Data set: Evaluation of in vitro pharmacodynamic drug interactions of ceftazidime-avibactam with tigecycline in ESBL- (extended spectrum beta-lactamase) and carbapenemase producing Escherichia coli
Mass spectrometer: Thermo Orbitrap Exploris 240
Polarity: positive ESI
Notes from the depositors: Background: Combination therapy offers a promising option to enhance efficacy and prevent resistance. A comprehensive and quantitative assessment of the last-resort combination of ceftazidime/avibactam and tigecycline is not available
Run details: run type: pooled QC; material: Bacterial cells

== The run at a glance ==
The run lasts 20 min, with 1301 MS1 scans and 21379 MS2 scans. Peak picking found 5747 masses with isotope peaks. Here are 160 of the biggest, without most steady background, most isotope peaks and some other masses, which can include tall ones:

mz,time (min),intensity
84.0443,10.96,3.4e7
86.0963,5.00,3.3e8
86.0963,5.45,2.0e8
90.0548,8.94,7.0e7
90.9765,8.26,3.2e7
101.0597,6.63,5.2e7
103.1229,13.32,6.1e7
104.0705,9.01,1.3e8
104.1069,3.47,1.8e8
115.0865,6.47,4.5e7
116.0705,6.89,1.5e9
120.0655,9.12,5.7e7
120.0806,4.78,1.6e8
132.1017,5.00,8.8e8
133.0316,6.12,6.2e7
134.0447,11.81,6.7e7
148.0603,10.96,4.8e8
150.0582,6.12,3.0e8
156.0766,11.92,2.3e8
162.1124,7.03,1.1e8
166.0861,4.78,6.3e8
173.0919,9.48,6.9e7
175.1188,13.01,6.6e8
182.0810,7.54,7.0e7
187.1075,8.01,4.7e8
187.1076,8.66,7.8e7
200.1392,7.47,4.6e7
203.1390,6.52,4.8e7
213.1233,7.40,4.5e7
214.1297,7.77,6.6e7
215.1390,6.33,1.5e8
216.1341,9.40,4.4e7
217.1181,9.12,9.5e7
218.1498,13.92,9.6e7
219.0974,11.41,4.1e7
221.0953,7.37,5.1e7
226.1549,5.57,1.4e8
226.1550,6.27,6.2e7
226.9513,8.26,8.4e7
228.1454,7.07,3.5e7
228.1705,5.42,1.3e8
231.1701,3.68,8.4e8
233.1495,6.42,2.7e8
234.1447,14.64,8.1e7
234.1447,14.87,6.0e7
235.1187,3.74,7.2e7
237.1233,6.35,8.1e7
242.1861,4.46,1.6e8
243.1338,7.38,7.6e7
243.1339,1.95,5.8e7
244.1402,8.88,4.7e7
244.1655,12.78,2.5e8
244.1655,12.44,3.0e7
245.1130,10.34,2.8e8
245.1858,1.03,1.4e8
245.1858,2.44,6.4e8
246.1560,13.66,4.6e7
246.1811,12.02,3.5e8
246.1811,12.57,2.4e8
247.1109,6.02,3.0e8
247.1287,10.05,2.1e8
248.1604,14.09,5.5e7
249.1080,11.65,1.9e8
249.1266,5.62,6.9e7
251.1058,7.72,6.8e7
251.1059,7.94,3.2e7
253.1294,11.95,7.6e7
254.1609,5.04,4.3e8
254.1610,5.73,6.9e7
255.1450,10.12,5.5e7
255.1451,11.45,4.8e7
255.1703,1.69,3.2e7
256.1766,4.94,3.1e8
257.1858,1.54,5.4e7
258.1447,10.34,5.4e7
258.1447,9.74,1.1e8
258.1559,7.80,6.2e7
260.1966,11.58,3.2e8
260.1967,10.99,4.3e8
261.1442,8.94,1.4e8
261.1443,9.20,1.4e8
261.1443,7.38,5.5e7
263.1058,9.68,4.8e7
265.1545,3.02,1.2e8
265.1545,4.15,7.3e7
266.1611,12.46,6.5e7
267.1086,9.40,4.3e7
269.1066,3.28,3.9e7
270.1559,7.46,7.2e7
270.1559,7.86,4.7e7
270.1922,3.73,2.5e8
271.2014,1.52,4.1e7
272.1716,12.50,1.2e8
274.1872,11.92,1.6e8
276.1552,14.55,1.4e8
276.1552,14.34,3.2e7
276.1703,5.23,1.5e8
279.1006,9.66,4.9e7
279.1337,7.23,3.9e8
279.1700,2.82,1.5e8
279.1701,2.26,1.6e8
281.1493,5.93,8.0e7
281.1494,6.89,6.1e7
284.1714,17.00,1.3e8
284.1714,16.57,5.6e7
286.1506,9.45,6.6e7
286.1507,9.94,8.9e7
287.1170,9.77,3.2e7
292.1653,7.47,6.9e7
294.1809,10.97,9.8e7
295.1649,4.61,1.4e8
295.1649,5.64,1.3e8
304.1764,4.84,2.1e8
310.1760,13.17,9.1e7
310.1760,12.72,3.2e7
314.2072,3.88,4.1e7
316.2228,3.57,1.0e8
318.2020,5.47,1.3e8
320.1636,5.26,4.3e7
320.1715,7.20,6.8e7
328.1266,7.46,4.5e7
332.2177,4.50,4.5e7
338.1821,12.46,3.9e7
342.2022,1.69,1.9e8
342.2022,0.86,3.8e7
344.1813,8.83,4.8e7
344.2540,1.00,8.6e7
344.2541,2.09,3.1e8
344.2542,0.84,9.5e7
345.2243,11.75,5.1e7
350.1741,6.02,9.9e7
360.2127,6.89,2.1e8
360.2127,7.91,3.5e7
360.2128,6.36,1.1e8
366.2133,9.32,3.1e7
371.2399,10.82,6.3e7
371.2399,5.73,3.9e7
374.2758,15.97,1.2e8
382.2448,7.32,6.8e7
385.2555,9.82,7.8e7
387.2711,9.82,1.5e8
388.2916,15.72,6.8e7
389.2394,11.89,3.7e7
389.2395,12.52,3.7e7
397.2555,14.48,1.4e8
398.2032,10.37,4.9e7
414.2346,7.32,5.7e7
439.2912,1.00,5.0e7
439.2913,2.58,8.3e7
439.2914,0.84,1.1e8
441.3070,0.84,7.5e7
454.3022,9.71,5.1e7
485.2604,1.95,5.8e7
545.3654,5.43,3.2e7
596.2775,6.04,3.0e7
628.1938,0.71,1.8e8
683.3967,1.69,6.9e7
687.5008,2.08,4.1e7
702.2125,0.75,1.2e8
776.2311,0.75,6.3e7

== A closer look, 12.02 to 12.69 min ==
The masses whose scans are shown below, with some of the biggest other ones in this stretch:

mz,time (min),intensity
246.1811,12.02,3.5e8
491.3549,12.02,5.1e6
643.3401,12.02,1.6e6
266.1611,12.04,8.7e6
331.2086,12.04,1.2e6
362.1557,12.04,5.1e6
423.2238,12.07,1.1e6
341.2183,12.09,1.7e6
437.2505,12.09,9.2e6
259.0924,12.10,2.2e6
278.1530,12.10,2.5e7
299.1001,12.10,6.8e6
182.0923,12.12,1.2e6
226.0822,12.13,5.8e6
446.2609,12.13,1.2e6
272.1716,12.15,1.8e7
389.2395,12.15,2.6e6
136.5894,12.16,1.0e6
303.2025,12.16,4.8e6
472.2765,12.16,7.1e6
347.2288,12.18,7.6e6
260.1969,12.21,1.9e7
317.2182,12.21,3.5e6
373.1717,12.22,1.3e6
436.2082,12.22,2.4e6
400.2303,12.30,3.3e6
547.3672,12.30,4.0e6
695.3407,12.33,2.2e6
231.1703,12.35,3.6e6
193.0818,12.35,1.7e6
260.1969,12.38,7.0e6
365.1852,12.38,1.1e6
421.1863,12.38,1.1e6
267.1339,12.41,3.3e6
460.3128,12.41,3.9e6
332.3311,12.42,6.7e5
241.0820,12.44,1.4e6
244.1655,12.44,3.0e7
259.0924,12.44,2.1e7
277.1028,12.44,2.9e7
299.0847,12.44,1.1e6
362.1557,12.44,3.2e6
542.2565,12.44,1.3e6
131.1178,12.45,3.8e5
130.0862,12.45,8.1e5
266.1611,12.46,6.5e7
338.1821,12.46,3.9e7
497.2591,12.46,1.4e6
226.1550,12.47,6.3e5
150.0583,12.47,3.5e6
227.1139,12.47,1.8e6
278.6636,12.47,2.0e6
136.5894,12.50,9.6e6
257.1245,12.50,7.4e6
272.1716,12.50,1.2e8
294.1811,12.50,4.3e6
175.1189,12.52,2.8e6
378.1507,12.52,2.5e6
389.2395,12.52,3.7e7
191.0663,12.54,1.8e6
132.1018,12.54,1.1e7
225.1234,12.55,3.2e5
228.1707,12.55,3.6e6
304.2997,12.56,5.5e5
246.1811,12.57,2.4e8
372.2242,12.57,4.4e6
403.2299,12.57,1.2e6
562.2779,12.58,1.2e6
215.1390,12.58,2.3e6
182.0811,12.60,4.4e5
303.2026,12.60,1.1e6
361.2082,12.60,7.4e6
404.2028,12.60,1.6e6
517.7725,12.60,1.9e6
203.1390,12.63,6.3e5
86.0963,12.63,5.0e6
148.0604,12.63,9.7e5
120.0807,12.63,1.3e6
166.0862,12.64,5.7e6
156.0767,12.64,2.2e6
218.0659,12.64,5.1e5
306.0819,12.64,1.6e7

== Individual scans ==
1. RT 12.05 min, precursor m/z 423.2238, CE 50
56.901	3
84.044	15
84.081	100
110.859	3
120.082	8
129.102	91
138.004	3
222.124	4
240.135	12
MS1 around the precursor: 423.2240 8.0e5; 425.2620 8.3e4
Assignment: C20H31N4O6+; most likely C20H30N4O6 as [M+H]+. No structure assigned.
Possible structures for C20H30N4O6 [M+H]+ (probability): Glu-Lys-Phe, NCCCCC(NC(=O)C(N)CCC(=O)O)C(=O)NC(Cc1ccccc1)C(=O)O, p=0.45; Lys-Glu-Phe, NCCCCC(N)C(=O)NC(CCC(=O)O)C(=O)NC(Cc1ccccc1)C(=O)O, p=0.04; not listed, p=0.51
Fragment ions: m/z 240.135 C11H18N3O3+; m/z 129.102 C6H13N2O+; m/z 84.081 C5H10N+; m/z 84.044 C4H6NO+

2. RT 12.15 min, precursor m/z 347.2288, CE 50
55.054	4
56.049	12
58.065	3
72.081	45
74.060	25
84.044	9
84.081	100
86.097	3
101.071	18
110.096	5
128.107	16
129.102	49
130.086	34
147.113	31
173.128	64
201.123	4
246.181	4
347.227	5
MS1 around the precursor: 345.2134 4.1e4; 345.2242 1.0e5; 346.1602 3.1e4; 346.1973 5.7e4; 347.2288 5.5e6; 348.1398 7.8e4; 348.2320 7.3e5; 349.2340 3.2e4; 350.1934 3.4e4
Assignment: C15H31N4O5+; most likely C15H30N4O5 as [M+H]+. No structure assigned.
Possible structures for C15H30N4O5 [M+H]+ (probability): isoleucylseryllysine, CCC(C)C(N)C(=O)NC(CO)C(=O)NC(CCCCN)C(=O)O, p=0.13; Leu-Ser-Lys, CC(C)CC(N)C(=O)NC(CO)C(=O)NC(CCCCN)C(=O)O, p=0.09; serylisoleucyllysine, CCC(C)C(NC(=O)C(N)CO)C(=O)NC(CCCCN)C(=O)O, p=0.06; serylleucyllysine, CC(C)CC(NC(=O)C(N)CO)C(=O)NC(CCCCN)C(=O)O, p=0.05; not listed, p=0.67
Fragment ions: m/z 347.227 C15H31N4O5+ (precursor); m/z 201.123 C9H17N2O3+; m/z 173.128 C8H17N2O2+; m/z 147.113 C6H15N2O2+; m/z 130.086 C6H12NO2+; m/z 129.102 C6H13N2O+; m/z 128.107 C7H14NO+; m/z 110.096 C7H12N+; m/z 101.071 C4H9N2O+; m/z 84.081 C5H10N+; m/z 84.044 C4H6NO+; m/z 74.060 C3H8NO+; m/z 72.081 C4H10N+; m/z 56.049 C3H6N+

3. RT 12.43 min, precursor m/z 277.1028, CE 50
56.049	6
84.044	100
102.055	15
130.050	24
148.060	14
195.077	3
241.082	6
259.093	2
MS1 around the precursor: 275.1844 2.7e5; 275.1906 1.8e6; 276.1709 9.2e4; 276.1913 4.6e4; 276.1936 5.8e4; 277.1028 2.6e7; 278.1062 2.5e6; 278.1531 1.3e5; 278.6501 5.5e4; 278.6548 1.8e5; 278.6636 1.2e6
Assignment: Tentatively Glu-glu, NC(CCC(=O)O)C(=O)NC(CCC(=O)O)C(=O)O or a related isomer (C10H16N2O7, [M+H]+).
Fragment ions: m/z 241.082 C10H13N2O5+ (2 H2O lost); m/z 148.060 C5H10NO4+; m/z 130.050 C5H8NO3+; m/z 102.055 C4H8NO2+; m/z 84.044 C4H6NO+; m/z 56.049 C3H6N+

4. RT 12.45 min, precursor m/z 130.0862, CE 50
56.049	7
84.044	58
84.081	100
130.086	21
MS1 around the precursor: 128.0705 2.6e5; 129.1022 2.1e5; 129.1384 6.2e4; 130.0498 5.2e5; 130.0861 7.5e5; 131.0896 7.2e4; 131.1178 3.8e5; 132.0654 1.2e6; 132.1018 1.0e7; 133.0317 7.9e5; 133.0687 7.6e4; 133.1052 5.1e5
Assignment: Composition C6H12NO2+; not identified further. Possibly formed in the source.
Fragment ions: m/z 130.086 C6H12NO2+ (precursor); m/z 84.081 C5H10N+ (CH2O2 lost); m/z 84.044 C4H6NO+ (C2H6O lost); m/z 56.049 C3H6N+ (C3H6O2 lost)

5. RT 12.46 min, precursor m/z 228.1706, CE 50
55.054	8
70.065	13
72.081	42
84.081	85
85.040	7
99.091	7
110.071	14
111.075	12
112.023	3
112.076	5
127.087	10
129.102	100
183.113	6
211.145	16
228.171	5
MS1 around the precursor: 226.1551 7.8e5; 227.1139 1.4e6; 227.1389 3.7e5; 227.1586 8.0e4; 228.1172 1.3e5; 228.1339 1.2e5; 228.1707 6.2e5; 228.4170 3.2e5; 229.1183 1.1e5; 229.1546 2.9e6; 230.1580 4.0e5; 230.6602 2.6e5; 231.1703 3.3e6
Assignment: Composition C11H22N3O2+; not identified further.
Fragment ions: m/z 228.171 C11H22N3O2+ (precursor); m/z 211.145 C11H19N2O2+ (NH3 lost); m/z 183.113 C9H15N2O2+ (C2H7N lost); m/z 129.102 C6H13N2O+ (C5H9NO lost); m/z 127.087 C6H11N2O+; m/z 110.071 C5H8N3+; m/z 99.091 C5H11N2+; m/z 85.040 C3H5N2O+; m/z 84.081 C5H10N+; m/z 72.081 C4H10N+; m/z 70.065 C4H8N+; m/z 55.054 C4H7+

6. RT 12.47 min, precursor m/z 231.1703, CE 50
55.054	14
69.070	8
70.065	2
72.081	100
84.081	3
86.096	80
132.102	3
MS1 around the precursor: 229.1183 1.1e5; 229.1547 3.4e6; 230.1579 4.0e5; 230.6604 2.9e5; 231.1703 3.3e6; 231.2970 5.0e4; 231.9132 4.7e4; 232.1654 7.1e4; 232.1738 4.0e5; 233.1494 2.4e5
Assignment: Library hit: ValylIsoleucine; C11H22N2O3; [M+H]+; CCC(C)C(NC(=O)C(N)C(C)C)C(=O)O. Isomers are not excluded.
Fragment ions: m/z 132.102 C6H14NO2+ (C5H9NO lost); m/z 86.096 C5H12N+; m/z 84.081 C5H10N+; m/z 72.081 C4H10N+; m/z 70.065 C4H8N+; m/z 55.054 C4H7+

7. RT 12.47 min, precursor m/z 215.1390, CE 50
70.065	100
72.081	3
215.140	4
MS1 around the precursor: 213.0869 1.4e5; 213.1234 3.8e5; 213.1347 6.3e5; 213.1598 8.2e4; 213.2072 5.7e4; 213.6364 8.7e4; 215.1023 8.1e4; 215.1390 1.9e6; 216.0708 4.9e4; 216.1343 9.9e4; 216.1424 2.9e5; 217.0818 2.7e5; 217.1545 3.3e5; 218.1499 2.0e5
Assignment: [M+H]+ of C10H18N2O3. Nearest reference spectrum H-Pro-Val-OH, C(=O)(O)C(NC(=O)C1CCCN1)C(C)C; the fit is partial, so an isomer is as likely.
Fragment ions: m/z 215.140 C10H19N2O3+ (precursor); m/z 72.081 C4H10N+; m/z 70.065 C4H8N+

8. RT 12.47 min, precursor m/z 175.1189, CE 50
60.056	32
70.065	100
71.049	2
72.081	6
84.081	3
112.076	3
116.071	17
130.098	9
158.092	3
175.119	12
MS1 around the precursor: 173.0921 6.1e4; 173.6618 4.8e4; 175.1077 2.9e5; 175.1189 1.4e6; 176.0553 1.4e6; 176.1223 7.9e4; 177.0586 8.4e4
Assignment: Putatively Arginine (C6H14N4O2, [M+H]+): N=C(N)NCCCC(N)C(=O)O.
Fragment ions: m/z 175.119 C6H15N4O2+ (precursor); m/z 158.092 C6H12N3O2+ (NH3 lost); m/z 130.098 C5H12N3O+ (CH3NO lost); m/z 116.071 C5H10NO2+ (*CCCC(N)C(=O)O); m/z 72.081 C4H10N+; m/z 71.049 C4H7O+; m/z 70.065 C4H8N+

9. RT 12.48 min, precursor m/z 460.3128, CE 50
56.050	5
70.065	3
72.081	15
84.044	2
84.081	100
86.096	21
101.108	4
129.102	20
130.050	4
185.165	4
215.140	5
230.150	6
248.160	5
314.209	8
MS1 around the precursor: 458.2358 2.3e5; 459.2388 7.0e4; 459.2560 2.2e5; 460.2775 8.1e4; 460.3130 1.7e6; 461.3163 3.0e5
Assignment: C21H42N5O6+; most likely C21H41N5O6 as [M+H]+. No structure assigned.
Fragment ions: m/z 248.160 C10H22N3O4+; m/z 230.150 C10H20N3O3+; m/z 215.140 C10H19N2O3+; m/z 185.165 C10H21N2O+; m/z 129.102 C6H13N2O+; m/z 101.108 C5H13N2+; m/z 86.096 C5H12N+; m/z 84.081 C5H10N+; m/z 72.081 C4H10N+; m/z 56.050 C3H6N+

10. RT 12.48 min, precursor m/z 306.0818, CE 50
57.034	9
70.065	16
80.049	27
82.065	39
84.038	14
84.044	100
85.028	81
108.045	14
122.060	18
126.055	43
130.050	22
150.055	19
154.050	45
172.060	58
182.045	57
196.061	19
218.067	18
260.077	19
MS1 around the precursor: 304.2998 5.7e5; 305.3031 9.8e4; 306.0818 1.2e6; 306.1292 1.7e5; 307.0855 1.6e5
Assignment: C11H16NO9+; most likely C11H15NO9 as [M+H]+. No structure assigned. Class: Carboxylic acids and derivatives.
Fragment ions: m/z 260.077 C10H14NO7+ (CH2O2 lost); m/z 218.067 C8H12NO6+ (C3H4O3 lost); m/z 196.061 C9H10NO4+; m/z 182.045 C8H8NO4+; m/z 172.060 C7H10NO4+; m/z 154.050 C7H8NO3+; m/z 150.055 C8H8NO2+; m/z 130.050 C5H8NO3+; m/z 126.055 C6H8NO2+; m/z 122.060 C7H8NO+; m/z 108.045 C6H6NO+; m/z 85.028 C4H5O2+; m/z 84.044 C4H6NO+; m/z 82.065 C5H8N+; m/z 80.049 C5H6N+; m/z 70.065 C4H8N+; m/z 57.034 C3H5O+

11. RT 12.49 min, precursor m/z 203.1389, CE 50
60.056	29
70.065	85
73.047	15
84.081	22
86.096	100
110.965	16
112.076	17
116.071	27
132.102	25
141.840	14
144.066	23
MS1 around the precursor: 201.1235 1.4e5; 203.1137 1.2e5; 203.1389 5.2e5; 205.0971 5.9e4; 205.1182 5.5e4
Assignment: C9H19N2O3+; most likely C9H18N2O3 as [M+H]+. No structure assigned.
Fragment ions: m/z 144.066 C6H10NO3+ (C3H9N lost); m/z 132.102 C6H14NO2+ (C3H5NO lost); m/z 116.071 C5H10NO2+ (C4H9NO lost); m/z 112.076 C6H10NO+ (C3H9NO2 lost); m/z 86.096 C5H12N+; m/z 84.081 C5H10N+; m/z 70.065 C4H8N+

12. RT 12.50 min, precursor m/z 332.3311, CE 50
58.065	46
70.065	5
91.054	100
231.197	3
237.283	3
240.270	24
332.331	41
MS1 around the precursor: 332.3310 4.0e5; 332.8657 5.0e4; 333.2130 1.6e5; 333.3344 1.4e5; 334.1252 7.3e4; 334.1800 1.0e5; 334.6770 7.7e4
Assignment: [M]+ of C23H42N: Benzyl-dimethyl-tetradecylammonium, CCCCCCCCCCCCCC[N+](C)(C)Cc1ccccc1, or an isomer much like it.
Fragment ions: m/z 332.331 C23H42N+ (precursor); m/z 91.054 C7H7+; m/z 70.065 C4H8N+; m/z 58.065 C3H8N+

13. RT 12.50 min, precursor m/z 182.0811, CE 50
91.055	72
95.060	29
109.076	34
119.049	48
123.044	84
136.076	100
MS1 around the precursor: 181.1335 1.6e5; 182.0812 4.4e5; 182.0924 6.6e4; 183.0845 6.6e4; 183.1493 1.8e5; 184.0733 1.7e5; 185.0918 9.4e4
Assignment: C9H11NO3, seen as [M+H]+; assigned to Tyrosine, NC(Cc1ccc(O)cc1)C(=O)O.
Possible structures for C9H11NO3 [M+H]+ (probability): Tyrosine, NC(Cc1ccc(O)cc1)C(=O)O, p=0.92; not listed, p=0.08
Fragment ions: m/z 136.076 C8H10NO+ tyrosine immonium; m/z 123.044 C7H7O2+ (C2H5NO lost); m/z 119.049 C8H7O+ (CH5NO2 lost); m/z 91.055 C7H7+ benzyl/tropylium

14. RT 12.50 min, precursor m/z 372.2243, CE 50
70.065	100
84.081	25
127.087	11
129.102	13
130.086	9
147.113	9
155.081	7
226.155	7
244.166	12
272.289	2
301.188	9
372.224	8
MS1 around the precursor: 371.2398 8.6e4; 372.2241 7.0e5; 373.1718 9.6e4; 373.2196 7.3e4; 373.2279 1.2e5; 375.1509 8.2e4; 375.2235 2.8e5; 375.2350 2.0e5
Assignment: C16H30N5O5+; most likely C16H29N5O5 as [M+H]+. No structure assigned. Class: Polypeptides.
Possible structures for C16H29N5O5 [M+H]+ (probability): CC(N)C(=O)NCC(=O)N1CCCC1C(=O)NC(CCCCN)C(=O)O (in silico), p=0.23; not listed, p=0.77
Fragment ions: m/z 372.224 C16H30N5O5+ (precursor); m/z 244.166 C11H22N3O3+; m/z 226.155 C11H20N3O2+; m/z 155.081 C7H11N2O2+; m/z 147.113 C6H15N2O2+; m/z 130.086 C6H12NO2+; m/z 129.102 C6H13N2O+; m/z 127.087 C6H11N2O+; m/z 84.081 C5H10N+; m/z 70.065 C4H8N+

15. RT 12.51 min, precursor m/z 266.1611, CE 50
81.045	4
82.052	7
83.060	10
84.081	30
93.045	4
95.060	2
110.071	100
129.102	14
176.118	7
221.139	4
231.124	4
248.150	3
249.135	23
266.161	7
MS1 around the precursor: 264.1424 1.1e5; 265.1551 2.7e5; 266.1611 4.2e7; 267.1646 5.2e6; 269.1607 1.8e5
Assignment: Composition C12H20N5O2+; not identified further.
Fragment ions: m/z 266.161 C12H20N5O2+ (precursor); m/z 249.135 C12H17N4O2+ (NH3 lost); m/z 176.118 C10H14N3+ (C2H6N2O2 lost); m/z 129.102 C6H13N2O+; m/z 110.071 C5H8N3+; m/z 93.045 C5H5N2+; m/z 84.081 C5H10N+; m/z 83.060 C4H7N2+; m/z 81.045 C4H5N2+

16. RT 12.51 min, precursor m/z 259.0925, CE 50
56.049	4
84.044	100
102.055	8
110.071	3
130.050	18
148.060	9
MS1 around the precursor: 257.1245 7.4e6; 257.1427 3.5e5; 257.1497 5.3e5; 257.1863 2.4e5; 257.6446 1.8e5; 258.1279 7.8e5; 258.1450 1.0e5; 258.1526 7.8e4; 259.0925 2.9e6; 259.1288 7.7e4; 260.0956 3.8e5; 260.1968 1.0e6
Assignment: Comes out with scan 3, and the two masses fit one molecule, C10H16N2O7, as [M+H]+ there and [M+H-H2O]+ here. That would make the ion C10H15N2O6+.
Fragment ions: m/z 148.060 C5H10NO4+; m/z 130.050 C5H8NO3+; m/z 102.055 C4H8NO2+; m/z 84.044 C4H6NO+; m/z 56.049 C3H6N+

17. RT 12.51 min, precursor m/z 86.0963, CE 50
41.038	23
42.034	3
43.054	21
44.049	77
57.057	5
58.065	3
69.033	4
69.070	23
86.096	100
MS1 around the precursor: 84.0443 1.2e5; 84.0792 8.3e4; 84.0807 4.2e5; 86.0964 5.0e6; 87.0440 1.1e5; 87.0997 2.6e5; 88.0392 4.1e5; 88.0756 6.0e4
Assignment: Composition C5H12N+; not identified further.
Fragment ions: m/z 86.096 C5H12N+ (precursor); m/z 69.070 C5H9+ (NH3 lost); m/z 44.049 C2H6N+ (C3H6 lost); m/z 43.054 C3H7+ (C2H5N lost); m/z 41.038 C3H5+ (C2H7N lost)

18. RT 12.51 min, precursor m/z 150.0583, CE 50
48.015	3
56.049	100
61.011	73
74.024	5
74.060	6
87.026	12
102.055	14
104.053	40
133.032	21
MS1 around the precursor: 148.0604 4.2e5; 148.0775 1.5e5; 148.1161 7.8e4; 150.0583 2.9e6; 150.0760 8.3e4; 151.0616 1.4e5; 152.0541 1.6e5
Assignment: Level 2: Methionine | C5H11NO2S | [M+H]+ | CSCCC(N)C(=O)O.
Fragment ions: m/z 133.032 C5H9O2S+ (NH3 lost); m/z 104.053 C4H10NS+ (CH2O2 lost); m/z 102.055 C4H8NO2+ (CH4S lost); m/z 87.026 C4H7S+ (CH5NO2 lost); m/z 74.060 C3H8NO+ (C2H4OS lost); m/z 74.024 C2H4NO2+ (C3H8S lost); m/z 61.011 C2H5S+ (C3H7NO2 lost); m/z 56.049 C3H6N+ (C2H6O2S lost)

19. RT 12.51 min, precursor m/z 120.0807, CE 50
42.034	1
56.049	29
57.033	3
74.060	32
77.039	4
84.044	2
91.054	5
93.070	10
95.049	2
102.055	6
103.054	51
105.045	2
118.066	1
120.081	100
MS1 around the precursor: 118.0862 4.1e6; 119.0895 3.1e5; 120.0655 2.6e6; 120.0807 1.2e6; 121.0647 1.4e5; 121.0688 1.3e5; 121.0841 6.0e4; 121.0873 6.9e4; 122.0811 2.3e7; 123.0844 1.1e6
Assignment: Composition C8H10N+; not identified further. Possibly formed in the source.
Fragment ions: m/z 120.081 C8H10N+ (precursor); m/z 103.054 C8H7+ (NH3 lost); m/z 93.070 C7H9+ (HCN lost); m/z 91.054 C7H7+ (CH3N lost); m/z 77.039 C6H5+ (C2H5N lost); m/z 56.049 C3H6N+ (C5H4 lost)

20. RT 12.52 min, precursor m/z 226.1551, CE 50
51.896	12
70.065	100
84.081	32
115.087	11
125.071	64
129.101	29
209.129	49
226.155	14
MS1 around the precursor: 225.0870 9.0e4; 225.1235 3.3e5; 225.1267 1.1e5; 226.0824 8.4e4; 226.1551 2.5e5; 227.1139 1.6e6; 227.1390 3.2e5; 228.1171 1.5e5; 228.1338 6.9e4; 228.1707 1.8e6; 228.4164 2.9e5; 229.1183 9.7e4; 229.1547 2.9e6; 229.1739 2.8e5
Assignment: Composition C11H20N3O2+; not identified further.
Fragment ions: m/z 226.155 C11H20N3O2+ (precursor); m/z 209.129 C11H17N2O2+ (NH3 lost); m/z 129.101 C6H13N2O+ (C5H7NO lost); m/z 125.071 C6H9N2O+; m/z 115.087 C5H11N2O+; m/z 84.081 C5H10N+; m/z 70.065 C4H8N+

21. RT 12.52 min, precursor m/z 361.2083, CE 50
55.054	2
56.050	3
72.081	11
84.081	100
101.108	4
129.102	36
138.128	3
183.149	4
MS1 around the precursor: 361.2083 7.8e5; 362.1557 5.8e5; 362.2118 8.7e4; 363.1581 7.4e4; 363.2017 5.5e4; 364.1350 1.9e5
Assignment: C15H29N4O6+; most likely C15H28N4O6 as [M+H]+. No structure assigned.
Possible structures for C15H28N4O6 [M+H]+ (probability): Lys-Val-Asp, CC(C)C(NC(=O)C(N)CCCCN)C(=O)NC(CC(=O)O)C(=O)O, p=0.17; not listed, p=0.83
Fragment ions: m/z 129.102 C6H13N2O+; m/z 84.081 C5H10N+; m/z 72.081 C4H10N+

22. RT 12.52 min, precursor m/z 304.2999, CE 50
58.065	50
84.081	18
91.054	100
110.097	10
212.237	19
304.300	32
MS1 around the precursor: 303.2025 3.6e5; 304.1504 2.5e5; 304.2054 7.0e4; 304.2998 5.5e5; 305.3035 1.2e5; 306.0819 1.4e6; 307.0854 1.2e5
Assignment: Composition C21H38N+; not identified further.
Fragment ions: m/z 304.300 C21H38N+ (precursor); m/z 212.237 C14H30N+ (C7H8 lost); m/z 110.097 C7H12N+; m/z 91.054 C7H7+; m/z 84.081 C5H10N+; m/z 58.065 C3H8N+

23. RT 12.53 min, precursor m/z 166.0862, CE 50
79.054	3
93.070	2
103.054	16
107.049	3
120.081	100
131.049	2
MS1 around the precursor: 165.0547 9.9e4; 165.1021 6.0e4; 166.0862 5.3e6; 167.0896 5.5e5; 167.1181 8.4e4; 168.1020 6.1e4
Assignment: Neutral formula C9H11NO2 ([M+H]+); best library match Phenylalanine, SMILES NC(Cc1ccccc1)C(=O)O. No standard was run, so an isomer is possible.
Fragment ions: m/z 131.049 C9H7O+ (H2O + NH3 lost); m/z 120.081 C8H10N+ (CH2O2 lost); m/z 107.049 C7H7O+ (C2H5NO lost); m/z 103.054 C8H7+ (CH5NO2 lost); m/z 93.070 C7H9+ (C2H3NO2 lost); m/z 79.054 C6H7+ (C3H5NO2 lost)

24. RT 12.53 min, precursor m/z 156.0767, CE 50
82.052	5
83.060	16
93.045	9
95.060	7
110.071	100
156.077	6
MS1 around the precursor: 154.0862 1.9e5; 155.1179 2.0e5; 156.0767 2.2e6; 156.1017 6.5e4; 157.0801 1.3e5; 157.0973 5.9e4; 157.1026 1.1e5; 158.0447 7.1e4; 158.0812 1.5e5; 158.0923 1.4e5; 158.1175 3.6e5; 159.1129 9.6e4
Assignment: [M+H]+, C6H9N3O2, OC(=O)C(N)Cc1cnc[nH]1, histidine [level 2].
Fragment ions: m/z 156.077 C6H10N3O2+ (precursor); m/z 110.071 C5H8N3+ histidine immonium; m/z 95.060 C5H7N2+ (CH3NO2 lost); m/z 93.045 C5H5N2+ (CH5NO2 lost); m/z 83.060 C4H7N2+ (*Cc1cnc[nH]1)

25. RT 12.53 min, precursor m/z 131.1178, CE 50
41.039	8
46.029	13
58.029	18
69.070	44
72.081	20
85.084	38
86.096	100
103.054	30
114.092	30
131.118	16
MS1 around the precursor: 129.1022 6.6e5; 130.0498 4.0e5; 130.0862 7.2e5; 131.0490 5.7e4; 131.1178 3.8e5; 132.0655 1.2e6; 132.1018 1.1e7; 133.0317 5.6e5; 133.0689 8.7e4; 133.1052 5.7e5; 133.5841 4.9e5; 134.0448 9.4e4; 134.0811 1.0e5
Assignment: C6H15N2O+; most likely C6H14N2O as [M+H]+. No structure assigned.
Possible structures for C6H14N2O [M+H]+ (probability): N-(5-aminopentyl)formamide, NCCCCCNC=O, p=0.45; not listed, p=0.55
Fragment ions: m/z 131.118 C6H15N2O+ (precursor); m/z 114.092 C6H12NO+ (NH3 lost); m/z 86.096 C5H12N+ (CH3NO lost); m/z 72.081 C4H10N+ (C2H5NO lost); m/z 69.070 C5H9+ (CH6N2O lost); m/z 58.029 C2H4NO+ (C4H11N lost); m/z 46.029 CH4NO+ (C5H11N lost); m/z 41.039 C3H5+ (C3H10N2O lost)

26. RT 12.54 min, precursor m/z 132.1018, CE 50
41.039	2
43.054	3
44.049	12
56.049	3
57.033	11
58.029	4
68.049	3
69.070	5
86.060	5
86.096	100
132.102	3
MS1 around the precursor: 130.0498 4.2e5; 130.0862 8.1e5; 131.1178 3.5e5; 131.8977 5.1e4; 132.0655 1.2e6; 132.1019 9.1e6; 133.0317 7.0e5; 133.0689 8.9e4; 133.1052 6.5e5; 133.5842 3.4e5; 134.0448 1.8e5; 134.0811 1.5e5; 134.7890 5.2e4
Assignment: Tentative: Leucine (C6H13NO2, [M+H]+), C(=O)(O)C(N)CC(C)C, or a close isomer. Ambiguous: Norleucine (CCCCC(N)C(=O)O) fits too.
Fragment ions: m/z 132.102 C6H14NO2+ (precursor); m/z 86.096 C5H12N+ (CH2O2 lost); m/z 69.070 C5H9+ (CH5NO2 lost); m/z 44.049 C2H6N+ (C4H8O2 lost); m/z 43.054 C3H7+ (C3H7NO2 lost); m/z 41.039 C3H5+ (C3H9NO2 lost)

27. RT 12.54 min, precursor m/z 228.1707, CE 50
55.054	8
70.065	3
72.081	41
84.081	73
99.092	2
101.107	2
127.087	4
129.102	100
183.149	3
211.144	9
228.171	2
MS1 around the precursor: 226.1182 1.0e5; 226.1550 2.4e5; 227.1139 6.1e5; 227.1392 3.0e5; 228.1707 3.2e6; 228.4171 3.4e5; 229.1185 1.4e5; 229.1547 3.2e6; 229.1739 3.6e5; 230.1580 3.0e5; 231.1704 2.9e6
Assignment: Composition C11H22N3O2+; not identified further. Class: Carboxylic acids and derivatives.
Fragment ions: m/z 228.171 C11H22N3O2+ (precursor); m/z 211.144 C11H19N2O2+ (NH3 lost); m/z 129.102 C6H13N2O+ (C5H9NO lost); m/z 127.087 C6H11N2O+; m/z 84.081 C5H10N+; m/z 72.081 C4H10N+; m/z 55.054 C4H7+

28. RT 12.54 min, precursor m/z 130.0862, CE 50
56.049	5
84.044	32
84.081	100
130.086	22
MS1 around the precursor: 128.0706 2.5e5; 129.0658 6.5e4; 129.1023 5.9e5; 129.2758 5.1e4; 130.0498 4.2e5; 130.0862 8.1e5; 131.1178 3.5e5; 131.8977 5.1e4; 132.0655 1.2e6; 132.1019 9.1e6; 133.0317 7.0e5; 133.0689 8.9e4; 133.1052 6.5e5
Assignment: Composition C6H12NO2+; not identified further. Class: Carboxylic acids and derivatives. Possibly formed in the source.
Fragment ions: m/z 130.086 C6H12NO2+ (precursor); m/z 84.081 C5H10N+ (CH2O2 lost); m/z 84.044 C4H6NO+ (C2H6O lost); m/z 56.049 C3H6N+ (C3H6O2 lost)

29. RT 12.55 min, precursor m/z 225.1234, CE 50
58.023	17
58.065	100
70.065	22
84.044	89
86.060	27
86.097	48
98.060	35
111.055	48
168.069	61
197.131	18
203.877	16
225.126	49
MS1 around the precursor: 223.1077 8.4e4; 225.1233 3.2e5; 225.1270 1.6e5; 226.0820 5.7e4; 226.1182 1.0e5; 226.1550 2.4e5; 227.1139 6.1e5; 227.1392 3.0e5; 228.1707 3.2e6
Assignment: Composition C11H17N2O3+; not identified further.
Fragment ions: m/z 225.126 C11H17N2O3+ (precursor); m/z 111.055 C5H7N2O+; m/z 98.060 C5H8NO+; m/z 86.097 C5H12N+; m/z 86.060 C4H8NO+; m/z 84.044 C4H6NO+; m/z 70.065 C4H8N+; m/z 58.065 C3H8N+

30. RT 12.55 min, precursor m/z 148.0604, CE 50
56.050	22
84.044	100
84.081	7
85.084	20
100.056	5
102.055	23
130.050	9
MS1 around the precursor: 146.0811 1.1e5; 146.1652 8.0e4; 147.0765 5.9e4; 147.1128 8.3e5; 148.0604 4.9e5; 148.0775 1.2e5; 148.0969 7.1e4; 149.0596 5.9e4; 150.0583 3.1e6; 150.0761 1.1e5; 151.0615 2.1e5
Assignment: Composition C5H10NO4+; not identified further.
Fragment ions: m/z 130.050 C5H8NO3+ (H2O lost); m/z 102.055 C4H8NO2+ (CH2O2 lost); m/z 84.044 C4H6NO+ (CH2O2 + H2O lost); m/z 56.050 C3H6N+ (C2H4O4 lost)

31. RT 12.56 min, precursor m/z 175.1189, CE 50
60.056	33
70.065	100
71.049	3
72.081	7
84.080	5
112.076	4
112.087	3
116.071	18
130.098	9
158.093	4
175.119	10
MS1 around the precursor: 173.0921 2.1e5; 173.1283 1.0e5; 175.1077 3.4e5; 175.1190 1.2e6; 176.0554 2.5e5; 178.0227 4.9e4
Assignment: Putatively Arginine (C6H14N4O2, [M+H]+): C(N)(CCCNC(=N)N)C(=O)O.
Fragment ions: m/z 175.119 C6H15N4O2+ (precursor); m/z 158.093 C6H12N3O2+ (NH3 lost); m/z 130.098 C5H12N3O+ (CH3NO lost); m/z 116.071 C5H10NO2+ (*CCCC(N)C(=O)O); m/z 112.087 C5H10N3+ (CH5NO2 lost); m/z 72.081 C4H10N+; m/z 71.049 C4H7O+; m/z 70.065 C4H8N+

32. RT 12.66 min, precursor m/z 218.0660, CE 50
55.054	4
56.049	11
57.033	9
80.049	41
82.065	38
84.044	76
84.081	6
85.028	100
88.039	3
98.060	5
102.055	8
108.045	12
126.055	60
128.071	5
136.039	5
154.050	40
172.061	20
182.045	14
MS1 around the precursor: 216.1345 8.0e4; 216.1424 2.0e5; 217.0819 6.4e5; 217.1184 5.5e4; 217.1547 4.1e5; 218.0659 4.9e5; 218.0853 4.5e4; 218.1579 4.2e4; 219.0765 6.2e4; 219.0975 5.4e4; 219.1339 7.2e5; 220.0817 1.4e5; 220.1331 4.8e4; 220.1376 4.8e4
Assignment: Elutes with scan 10, whose fragments include this mass, so it may be a piece broken off in the ion source. From this scan alone: Composition C8H12NO6+; not identified further.
Fragment ions: m/z 182.045 C8H8NO4+ (2 H2O lost); m/z 172.061 C7H10NO4+ (CH2O2 lost); m/z 154.050 C7H8NO3+ (CH2O2 + H2O lost); m/z 136.039 C7H6NO2+; m/z 128.071 C6H10NO2+ (C2H2O4 lost); m/z 126.055 C6H8NO2+ (C2H4O4 lost); m/z 108.045 C6H6NO+; m/z 102.055 C4H8NO2+; m/z 98.060 C5H8NO+; m/z 85.028 C4H5O2+; m/z 84.081 C5H10N+; m/z 84.044 C4H6NO+; m/z 82.065 C5H8N+; m/z 80.049 C5H6N+; m/z 57.033 C3H5O+; m/z 56.049 C3H6N+

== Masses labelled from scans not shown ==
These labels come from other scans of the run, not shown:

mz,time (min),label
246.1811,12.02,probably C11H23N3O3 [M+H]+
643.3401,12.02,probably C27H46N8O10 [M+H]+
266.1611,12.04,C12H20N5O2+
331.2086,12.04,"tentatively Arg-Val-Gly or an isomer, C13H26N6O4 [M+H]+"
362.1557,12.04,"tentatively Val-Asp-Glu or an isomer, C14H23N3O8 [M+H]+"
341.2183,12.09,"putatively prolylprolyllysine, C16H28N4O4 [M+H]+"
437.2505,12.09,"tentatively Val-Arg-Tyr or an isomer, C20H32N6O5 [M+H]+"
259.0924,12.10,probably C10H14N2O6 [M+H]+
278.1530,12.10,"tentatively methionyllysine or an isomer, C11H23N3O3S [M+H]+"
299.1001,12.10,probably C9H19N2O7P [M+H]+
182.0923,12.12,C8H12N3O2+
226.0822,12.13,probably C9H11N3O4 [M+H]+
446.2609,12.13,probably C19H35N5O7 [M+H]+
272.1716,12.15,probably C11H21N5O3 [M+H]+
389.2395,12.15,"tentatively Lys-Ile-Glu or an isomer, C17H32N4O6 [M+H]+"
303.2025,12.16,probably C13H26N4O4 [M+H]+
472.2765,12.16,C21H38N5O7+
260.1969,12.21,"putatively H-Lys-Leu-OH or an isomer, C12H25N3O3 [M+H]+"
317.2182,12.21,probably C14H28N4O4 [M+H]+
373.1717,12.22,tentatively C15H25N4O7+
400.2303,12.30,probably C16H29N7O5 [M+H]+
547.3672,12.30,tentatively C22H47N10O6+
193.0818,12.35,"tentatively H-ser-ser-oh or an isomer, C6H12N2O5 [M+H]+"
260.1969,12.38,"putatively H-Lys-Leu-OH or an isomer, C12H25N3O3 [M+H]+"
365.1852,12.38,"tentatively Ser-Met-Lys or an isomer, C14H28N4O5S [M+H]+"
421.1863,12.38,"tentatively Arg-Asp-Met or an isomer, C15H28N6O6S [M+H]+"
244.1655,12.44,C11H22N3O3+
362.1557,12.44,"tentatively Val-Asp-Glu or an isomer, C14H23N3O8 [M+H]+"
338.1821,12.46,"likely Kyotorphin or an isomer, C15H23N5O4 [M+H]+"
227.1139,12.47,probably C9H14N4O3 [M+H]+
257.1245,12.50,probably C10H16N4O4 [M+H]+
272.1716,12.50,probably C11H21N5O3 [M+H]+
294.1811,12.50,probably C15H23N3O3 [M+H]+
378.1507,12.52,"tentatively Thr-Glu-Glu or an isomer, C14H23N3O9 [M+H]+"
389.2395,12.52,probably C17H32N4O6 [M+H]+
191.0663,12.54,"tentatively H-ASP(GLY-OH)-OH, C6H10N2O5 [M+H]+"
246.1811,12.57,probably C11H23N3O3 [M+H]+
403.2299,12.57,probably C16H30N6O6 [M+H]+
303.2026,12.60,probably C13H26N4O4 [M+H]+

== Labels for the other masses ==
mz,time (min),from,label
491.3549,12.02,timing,probably [2M+H]+ of the molecule that gives 246.1811 (C11H23N3O3)
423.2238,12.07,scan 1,probably C20H30N4O6 [M+H]+
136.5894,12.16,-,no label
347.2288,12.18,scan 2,probably C15H30N4O5 [M+H]+
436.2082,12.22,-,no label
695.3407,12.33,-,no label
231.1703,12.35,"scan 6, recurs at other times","putatively ValylIsoleucine or an isomer, C11H22N2O3 [M+H]+ (perhaps background, or a peak's tail)"
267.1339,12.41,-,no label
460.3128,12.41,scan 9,probably C21H41N5O6 [M+H]+
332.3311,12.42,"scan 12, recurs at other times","Benzyl-dimethyl-tetradecylammonium or an isomer, C23H42N [M]+, usually a lab contaminant (perhaps background, or a peak's tail)"
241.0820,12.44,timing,probably [M+H-2H2O]+ of the molecule that gives 277.1028 (tentatively Glu-glu or an isomer)
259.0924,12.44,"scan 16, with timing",probably [M+H-H2O]+ of the molecule that gives 277.1028 (tentatively Glu-glu or an isomer)
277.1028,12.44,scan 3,"tentatively Glu-glu or an isomer, C10H16N2O7 [M+H]+"
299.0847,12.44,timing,probably [M+Na]+ of the molecule that gives 277.1028 (tentatively Glu-glu or an isomer)
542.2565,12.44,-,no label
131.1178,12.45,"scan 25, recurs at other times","probably C6H14N2O [M+H]+ (perhaps background, or a peak's tail)"
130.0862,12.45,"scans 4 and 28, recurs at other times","C6H12NO2+ (perhaps background, or a peak's tail)"
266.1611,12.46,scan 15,C12H20N5O2+
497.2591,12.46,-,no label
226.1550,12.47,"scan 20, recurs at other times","C11H20N3O2+ (perhaps background, or a peak's tail)"
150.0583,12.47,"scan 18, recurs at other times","putatively Methionine, C5H11NO2S [M+H]+ (perhaps background, or a peak's tail)"
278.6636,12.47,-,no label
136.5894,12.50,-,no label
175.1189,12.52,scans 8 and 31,"putatively Arginine, C6H14N4O2 [M+H]+"
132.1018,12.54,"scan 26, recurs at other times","tentatively Leucine or an isomer, C6H13NO2 [M+H]+ (perhaps background, or a peak's tail)"
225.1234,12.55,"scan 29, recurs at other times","C11H17N2O3+ (perhaps background, or a peak's tail)"
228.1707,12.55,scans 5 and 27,C11H22N3O2+
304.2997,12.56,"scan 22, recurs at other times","C21H38N+ (perhaps background, or a peak's tail)"
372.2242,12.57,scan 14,probably C16H29N5O5 [M+H]+
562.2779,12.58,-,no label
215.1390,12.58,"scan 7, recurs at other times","tentatively H-Pro-Val-OH or an isomer, C10H18N2O3 [M+H]+ (perhaps background, or a peak's tail)"
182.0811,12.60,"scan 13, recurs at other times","Tyrosine, C9H11NO3 [M+H]+ (perhaps background, or a peak's tail)"
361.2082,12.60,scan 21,probably C15H28N4O6 [M+H]+
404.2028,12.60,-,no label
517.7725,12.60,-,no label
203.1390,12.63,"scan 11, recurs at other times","probably C9H18N2O3 [M+H]+ (perhaps background, or a peak's tail)"
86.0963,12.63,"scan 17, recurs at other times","C5H12N+ (perhaps background, or a peak's tail)"
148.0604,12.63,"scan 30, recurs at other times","C5H10NO4+ (perhaps background, or a peak's tail)"
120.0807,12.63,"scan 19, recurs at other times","C8H10N+ (perhaps background, or a peak's tail)"
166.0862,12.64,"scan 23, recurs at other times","putatively Phenylalanine, C9H11NO2 [M+H]+ (perhaps background, or a peak's tail)"
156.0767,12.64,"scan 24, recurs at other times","putatively histidine, C6H9N3O2 [M+H]+ (perhaps background, or a peak's tail)"
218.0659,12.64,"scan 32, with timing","C8H12NO6+, probably an in-source fragment of the molecule that gives 306.0819 (C11H15NO9)"
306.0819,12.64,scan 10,probably C11H15NO9 [M+H]+

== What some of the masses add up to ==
- At 12.02 min, 2 masses probably come from one molecule, C11H23N3O3: 246.1811 [M+H]+ and 491.3549 [2M+H]+.
- At 12.44 min, 4 masses probably come from one molecule, tentatively Glu-glu or an isomer (C10H16N2O7): 277.1028 [M+H]+, 299.0847 [M+Na]+, 259.0924 [M+H-H2O]+ and 241.0820 [M+H-2H2O]+.
- At 12.64 min, 2 masses probably come from one molecule, C11H15NO9: 306.0819 [M+H]+ and 218.0659 fragment.